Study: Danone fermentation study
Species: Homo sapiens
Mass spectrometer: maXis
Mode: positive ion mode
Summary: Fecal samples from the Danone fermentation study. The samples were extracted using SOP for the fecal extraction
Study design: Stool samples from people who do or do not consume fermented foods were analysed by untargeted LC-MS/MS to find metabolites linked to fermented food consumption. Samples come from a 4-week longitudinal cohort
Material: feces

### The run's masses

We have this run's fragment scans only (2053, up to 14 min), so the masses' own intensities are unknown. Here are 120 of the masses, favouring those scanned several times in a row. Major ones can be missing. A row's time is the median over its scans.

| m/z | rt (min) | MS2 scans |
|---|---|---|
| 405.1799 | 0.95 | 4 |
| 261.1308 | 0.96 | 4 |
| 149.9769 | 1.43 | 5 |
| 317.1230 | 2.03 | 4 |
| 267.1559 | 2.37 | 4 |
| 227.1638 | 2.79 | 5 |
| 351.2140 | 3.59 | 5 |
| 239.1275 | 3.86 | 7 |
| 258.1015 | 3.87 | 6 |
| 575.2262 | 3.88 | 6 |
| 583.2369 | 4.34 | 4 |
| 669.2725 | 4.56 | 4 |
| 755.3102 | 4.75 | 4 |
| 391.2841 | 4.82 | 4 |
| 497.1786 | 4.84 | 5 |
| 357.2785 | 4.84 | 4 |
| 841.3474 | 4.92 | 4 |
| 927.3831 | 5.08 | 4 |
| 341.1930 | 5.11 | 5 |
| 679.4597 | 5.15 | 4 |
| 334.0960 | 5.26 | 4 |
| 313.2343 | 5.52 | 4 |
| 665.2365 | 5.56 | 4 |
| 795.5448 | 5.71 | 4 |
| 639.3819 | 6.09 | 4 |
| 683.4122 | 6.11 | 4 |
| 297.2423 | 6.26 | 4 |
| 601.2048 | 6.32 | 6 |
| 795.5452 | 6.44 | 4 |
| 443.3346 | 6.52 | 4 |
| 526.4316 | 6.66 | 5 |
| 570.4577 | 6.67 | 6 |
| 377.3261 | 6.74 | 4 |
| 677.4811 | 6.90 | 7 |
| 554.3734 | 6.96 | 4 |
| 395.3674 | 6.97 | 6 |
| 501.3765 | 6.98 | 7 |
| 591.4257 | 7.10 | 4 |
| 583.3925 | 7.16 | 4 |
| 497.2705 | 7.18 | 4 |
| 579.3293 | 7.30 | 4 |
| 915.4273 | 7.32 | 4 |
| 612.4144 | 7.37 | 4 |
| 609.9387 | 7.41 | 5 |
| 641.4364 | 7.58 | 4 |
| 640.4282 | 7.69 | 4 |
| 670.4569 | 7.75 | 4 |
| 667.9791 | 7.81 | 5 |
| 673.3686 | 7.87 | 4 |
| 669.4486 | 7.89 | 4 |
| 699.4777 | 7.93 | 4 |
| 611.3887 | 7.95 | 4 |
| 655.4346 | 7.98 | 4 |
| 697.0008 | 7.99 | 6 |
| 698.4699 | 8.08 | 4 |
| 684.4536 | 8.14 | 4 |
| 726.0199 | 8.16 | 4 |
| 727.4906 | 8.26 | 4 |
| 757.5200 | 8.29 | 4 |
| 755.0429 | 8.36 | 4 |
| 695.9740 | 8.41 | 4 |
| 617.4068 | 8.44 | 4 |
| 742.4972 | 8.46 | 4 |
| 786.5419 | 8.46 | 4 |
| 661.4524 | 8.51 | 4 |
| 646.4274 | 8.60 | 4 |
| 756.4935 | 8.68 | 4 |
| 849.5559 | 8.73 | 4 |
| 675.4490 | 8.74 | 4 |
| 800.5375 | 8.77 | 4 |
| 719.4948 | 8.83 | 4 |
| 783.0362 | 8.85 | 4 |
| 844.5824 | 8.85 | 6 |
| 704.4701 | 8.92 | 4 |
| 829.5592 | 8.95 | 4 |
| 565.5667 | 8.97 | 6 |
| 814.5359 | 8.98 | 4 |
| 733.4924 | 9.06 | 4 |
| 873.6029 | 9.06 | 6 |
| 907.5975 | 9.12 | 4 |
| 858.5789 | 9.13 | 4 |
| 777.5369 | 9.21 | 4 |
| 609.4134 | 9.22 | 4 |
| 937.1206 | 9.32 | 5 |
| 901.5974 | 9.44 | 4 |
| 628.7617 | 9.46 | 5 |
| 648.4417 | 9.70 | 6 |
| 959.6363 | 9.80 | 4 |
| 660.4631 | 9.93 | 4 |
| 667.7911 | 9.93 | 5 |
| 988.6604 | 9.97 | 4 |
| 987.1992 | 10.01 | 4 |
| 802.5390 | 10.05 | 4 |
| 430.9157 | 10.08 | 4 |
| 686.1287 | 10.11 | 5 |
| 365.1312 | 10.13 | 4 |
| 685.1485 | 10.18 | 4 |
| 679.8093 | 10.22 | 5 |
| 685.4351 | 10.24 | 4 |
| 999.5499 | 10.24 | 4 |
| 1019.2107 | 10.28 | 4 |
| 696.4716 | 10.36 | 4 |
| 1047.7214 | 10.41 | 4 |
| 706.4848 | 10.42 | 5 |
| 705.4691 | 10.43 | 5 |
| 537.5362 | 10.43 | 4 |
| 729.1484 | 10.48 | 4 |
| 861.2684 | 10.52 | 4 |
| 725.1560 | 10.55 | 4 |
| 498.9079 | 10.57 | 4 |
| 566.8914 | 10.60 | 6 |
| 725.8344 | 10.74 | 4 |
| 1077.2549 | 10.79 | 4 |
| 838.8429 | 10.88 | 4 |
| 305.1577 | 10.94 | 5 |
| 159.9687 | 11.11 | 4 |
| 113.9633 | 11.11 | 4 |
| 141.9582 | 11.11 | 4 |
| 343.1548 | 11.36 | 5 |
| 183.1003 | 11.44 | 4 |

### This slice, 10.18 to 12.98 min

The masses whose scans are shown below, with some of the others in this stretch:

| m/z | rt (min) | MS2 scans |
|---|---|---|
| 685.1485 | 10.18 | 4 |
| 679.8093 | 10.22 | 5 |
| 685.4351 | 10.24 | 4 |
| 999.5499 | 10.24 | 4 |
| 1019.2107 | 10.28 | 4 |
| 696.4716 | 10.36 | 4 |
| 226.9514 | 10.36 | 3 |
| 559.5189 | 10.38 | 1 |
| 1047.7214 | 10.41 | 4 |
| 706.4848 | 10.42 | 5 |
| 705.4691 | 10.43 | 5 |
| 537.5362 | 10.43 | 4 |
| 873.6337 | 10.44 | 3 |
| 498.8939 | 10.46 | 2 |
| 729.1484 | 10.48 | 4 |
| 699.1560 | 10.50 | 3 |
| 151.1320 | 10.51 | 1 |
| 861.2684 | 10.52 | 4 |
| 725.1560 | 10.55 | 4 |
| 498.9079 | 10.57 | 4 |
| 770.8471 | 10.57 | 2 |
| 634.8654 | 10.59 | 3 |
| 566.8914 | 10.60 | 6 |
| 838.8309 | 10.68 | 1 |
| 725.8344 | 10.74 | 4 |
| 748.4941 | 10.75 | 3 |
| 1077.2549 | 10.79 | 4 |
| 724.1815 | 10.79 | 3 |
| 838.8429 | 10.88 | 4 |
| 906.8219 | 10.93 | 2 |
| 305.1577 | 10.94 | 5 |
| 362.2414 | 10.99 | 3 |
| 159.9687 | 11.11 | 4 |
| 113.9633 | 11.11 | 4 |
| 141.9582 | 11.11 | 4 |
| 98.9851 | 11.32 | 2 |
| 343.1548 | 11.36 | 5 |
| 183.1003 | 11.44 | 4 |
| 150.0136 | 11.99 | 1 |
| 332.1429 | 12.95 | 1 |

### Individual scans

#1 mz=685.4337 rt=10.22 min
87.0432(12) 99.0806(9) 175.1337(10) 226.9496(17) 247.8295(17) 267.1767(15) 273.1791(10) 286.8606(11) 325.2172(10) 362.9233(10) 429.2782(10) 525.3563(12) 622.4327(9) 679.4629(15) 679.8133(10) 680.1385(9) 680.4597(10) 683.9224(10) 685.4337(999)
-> Best ion formula, uncertain: C42H63NaO4P+. This ion alone may not settle the call.

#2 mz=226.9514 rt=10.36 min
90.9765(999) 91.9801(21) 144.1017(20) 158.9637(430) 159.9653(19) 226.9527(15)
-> Likely salt cluster ion. Estimated probability 0.80.

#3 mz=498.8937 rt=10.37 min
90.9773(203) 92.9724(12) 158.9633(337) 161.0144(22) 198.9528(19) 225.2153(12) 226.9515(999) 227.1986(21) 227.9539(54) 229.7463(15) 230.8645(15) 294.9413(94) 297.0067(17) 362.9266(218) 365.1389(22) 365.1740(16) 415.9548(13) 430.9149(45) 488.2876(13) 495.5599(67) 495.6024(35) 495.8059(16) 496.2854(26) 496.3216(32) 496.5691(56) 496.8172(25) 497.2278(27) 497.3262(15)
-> Likely inorganic or metal-containing ion. Estimated probability 0.80.

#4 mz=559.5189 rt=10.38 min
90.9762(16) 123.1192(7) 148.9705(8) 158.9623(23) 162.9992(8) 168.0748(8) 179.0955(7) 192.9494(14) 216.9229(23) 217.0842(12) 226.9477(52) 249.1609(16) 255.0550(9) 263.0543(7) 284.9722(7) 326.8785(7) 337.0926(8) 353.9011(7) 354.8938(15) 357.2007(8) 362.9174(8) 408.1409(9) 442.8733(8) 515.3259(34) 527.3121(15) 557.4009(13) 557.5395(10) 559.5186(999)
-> Ion formula C34H68N2NaO2+; adduct and structure open. This ion alone may not settle the call.

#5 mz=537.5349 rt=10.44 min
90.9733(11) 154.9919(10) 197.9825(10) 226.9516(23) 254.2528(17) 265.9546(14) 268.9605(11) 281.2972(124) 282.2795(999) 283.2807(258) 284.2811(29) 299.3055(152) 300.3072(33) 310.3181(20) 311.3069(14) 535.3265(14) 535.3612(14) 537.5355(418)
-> [M+H]+ of C34H68N2O2; a weak lead is N-[2-(hexadecanoylamino)ethyl]hexadecanamide, CCCCCCCCCCCCCCCC(=O)NCCNC(=O)CCCCCCCCCCCCCCC or something close to it. A better scan would help confirm this. Estimated probability 0.70.
Peaks:
  537.5355: C34H69N2O2+ (precursor)
  299.3055: C18H39N2O+
  282.2795: C18H36NO+

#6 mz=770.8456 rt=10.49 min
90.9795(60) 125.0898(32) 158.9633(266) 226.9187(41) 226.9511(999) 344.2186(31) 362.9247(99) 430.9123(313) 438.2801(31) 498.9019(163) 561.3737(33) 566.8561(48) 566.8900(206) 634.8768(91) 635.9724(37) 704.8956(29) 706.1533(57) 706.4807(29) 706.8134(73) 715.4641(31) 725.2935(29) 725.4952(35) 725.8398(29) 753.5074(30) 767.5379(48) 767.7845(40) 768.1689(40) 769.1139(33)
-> Likely salt cluster ion. A better scan would help confirm this. Estimated probability 0.69.

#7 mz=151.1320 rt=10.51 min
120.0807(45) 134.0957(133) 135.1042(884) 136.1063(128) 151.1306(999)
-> Best ion formula, uncertain: C10H16N+. What was isolated is the M+1 isotope of that ion. Estimated probability 0.89.

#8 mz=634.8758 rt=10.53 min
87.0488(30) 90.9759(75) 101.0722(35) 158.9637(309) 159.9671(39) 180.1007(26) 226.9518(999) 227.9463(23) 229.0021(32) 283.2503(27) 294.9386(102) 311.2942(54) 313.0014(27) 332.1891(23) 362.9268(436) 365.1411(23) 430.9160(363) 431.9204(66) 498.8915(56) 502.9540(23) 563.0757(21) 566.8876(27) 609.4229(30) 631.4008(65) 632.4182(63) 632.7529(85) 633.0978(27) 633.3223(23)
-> Likely salt cluster ion. Estimated probability 0.80.

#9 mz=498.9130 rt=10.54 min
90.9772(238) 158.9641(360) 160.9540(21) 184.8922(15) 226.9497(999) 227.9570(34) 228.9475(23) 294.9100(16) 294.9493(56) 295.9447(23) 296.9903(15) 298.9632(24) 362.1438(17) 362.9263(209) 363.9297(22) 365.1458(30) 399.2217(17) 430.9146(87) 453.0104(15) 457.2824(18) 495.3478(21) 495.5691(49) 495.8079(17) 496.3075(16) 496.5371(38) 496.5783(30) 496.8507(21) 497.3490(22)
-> Likely inorganic or metal-containing ion. Estimated probability 0.80.

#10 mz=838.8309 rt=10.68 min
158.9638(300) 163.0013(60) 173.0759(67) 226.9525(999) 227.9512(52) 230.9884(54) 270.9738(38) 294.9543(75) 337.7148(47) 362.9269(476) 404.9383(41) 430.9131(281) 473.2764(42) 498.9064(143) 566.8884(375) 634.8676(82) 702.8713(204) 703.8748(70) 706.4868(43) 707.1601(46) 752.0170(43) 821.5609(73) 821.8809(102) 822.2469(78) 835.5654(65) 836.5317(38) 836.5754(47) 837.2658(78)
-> Probably not a sample metabolite as such: salt cluster ion, C9H8O17F12P2Na7+. A better scan would help confirm this. Estimated probability 0.74.

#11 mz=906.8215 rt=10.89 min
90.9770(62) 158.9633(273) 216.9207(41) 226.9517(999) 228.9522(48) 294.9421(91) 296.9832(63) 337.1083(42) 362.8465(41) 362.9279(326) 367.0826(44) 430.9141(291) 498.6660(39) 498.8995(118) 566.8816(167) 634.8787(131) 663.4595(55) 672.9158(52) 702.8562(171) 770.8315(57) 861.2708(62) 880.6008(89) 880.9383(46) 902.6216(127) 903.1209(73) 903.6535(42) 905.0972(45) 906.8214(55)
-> Likely salt cluster ion. Estimated probability 0.90.

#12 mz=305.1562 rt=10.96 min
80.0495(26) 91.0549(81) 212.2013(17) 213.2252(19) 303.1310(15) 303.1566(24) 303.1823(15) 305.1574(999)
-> Low-mass fragments fit 91.0549 C7H7+, 80.0495 C5H6N+. Formula: undetermined. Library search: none.

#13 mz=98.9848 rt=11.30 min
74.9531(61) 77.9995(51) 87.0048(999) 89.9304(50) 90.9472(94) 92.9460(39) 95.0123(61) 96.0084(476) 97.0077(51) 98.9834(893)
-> Formula: undetermined. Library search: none.

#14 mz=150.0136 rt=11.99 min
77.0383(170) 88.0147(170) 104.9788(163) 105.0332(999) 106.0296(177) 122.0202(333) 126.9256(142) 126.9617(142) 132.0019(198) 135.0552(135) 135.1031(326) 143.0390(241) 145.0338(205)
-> Precursor loses H2O to 132.0019. Low-mass fragments fit 77.0383 C6H5+. Formula: undetermined. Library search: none.

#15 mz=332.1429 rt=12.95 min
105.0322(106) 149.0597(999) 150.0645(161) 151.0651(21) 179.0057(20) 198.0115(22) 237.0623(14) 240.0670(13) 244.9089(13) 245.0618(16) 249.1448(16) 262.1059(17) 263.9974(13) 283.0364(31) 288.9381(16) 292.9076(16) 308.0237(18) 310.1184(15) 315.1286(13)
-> Tentative formulas, best first: C11H23N3NaO7+, score 0.15. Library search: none.

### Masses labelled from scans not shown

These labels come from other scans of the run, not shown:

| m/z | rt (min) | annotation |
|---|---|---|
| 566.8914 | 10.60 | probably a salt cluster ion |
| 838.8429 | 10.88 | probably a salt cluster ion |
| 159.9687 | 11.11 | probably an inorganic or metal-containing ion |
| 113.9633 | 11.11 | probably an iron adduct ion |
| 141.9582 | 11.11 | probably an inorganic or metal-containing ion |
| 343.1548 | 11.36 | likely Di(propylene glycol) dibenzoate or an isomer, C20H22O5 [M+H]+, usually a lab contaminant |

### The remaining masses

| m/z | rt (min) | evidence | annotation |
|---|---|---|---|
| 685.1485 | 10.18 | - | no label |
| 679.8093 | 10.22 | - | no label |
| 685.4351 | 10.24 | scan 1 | tentatively C42H63NaO4P+ |
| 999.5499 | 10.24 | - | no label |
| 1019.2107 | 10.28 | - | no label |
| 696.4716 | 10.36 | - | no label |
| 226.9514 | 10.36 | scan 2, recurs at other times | probably a salt cluster ion (perhaps background, or a peak's tail) |
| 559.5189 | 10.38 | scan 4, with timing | probably [M+Na]+ of the molecule that gives 537.5362 (tentatively N-[2-(hexadecanoylamino)ethyl]hexadecanamide or an isomer), usually a lab contaminant |
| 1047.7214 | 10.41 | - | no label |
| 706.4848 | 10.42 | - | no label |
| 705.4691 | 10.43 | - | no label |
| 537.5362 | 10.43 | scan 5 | tentatively N-[2-(hexadecanoylamino)ethyl]hexadecanamide or an isomer, C34H68N2O2 [M+H]+, usually a lab contaminant |
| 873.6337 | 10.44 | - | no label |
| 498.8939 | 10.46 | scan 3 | probably an inorganic or metal-containing ion |
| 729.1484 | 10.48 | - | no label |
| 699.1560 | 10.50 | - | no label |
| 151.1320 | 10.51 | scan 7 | perhaps an isotope peak of C10H16N+ |
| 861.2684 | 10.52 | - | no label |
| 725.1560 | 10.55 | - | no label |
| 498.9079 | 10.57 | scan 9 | probably an inorganic or metal-containing ion |
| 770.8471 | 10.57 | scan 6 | probably a salt cluster ion |
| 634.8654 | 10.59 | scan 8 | probably a salt cluster ion |
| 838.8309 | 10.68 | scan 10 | probably a salt cluster ion |
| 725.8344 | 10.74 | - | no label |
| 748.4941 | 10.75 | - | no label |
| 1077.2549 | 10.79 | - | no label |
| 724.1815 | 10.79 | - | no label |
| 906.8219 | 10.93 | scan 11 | probably a salt cluster ion |
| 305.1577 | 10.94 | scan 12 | no label |
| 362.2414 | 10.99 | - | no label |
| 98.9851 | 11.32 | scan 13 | no label |
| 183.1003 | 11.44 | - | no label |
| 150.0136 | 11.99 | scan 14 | no label |
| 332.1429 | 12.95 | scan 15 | no label |

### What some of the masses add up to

- At 10.43 min, 2 masses probably come from one molecule, tentatively N-[2-(hexadecanoylamino)ethyl]hexadecanamide or an isomer (C34H68N2O2), usually a lab contaminant: 537.5362 [M+H]+ and 559.5189 [M+Na]+.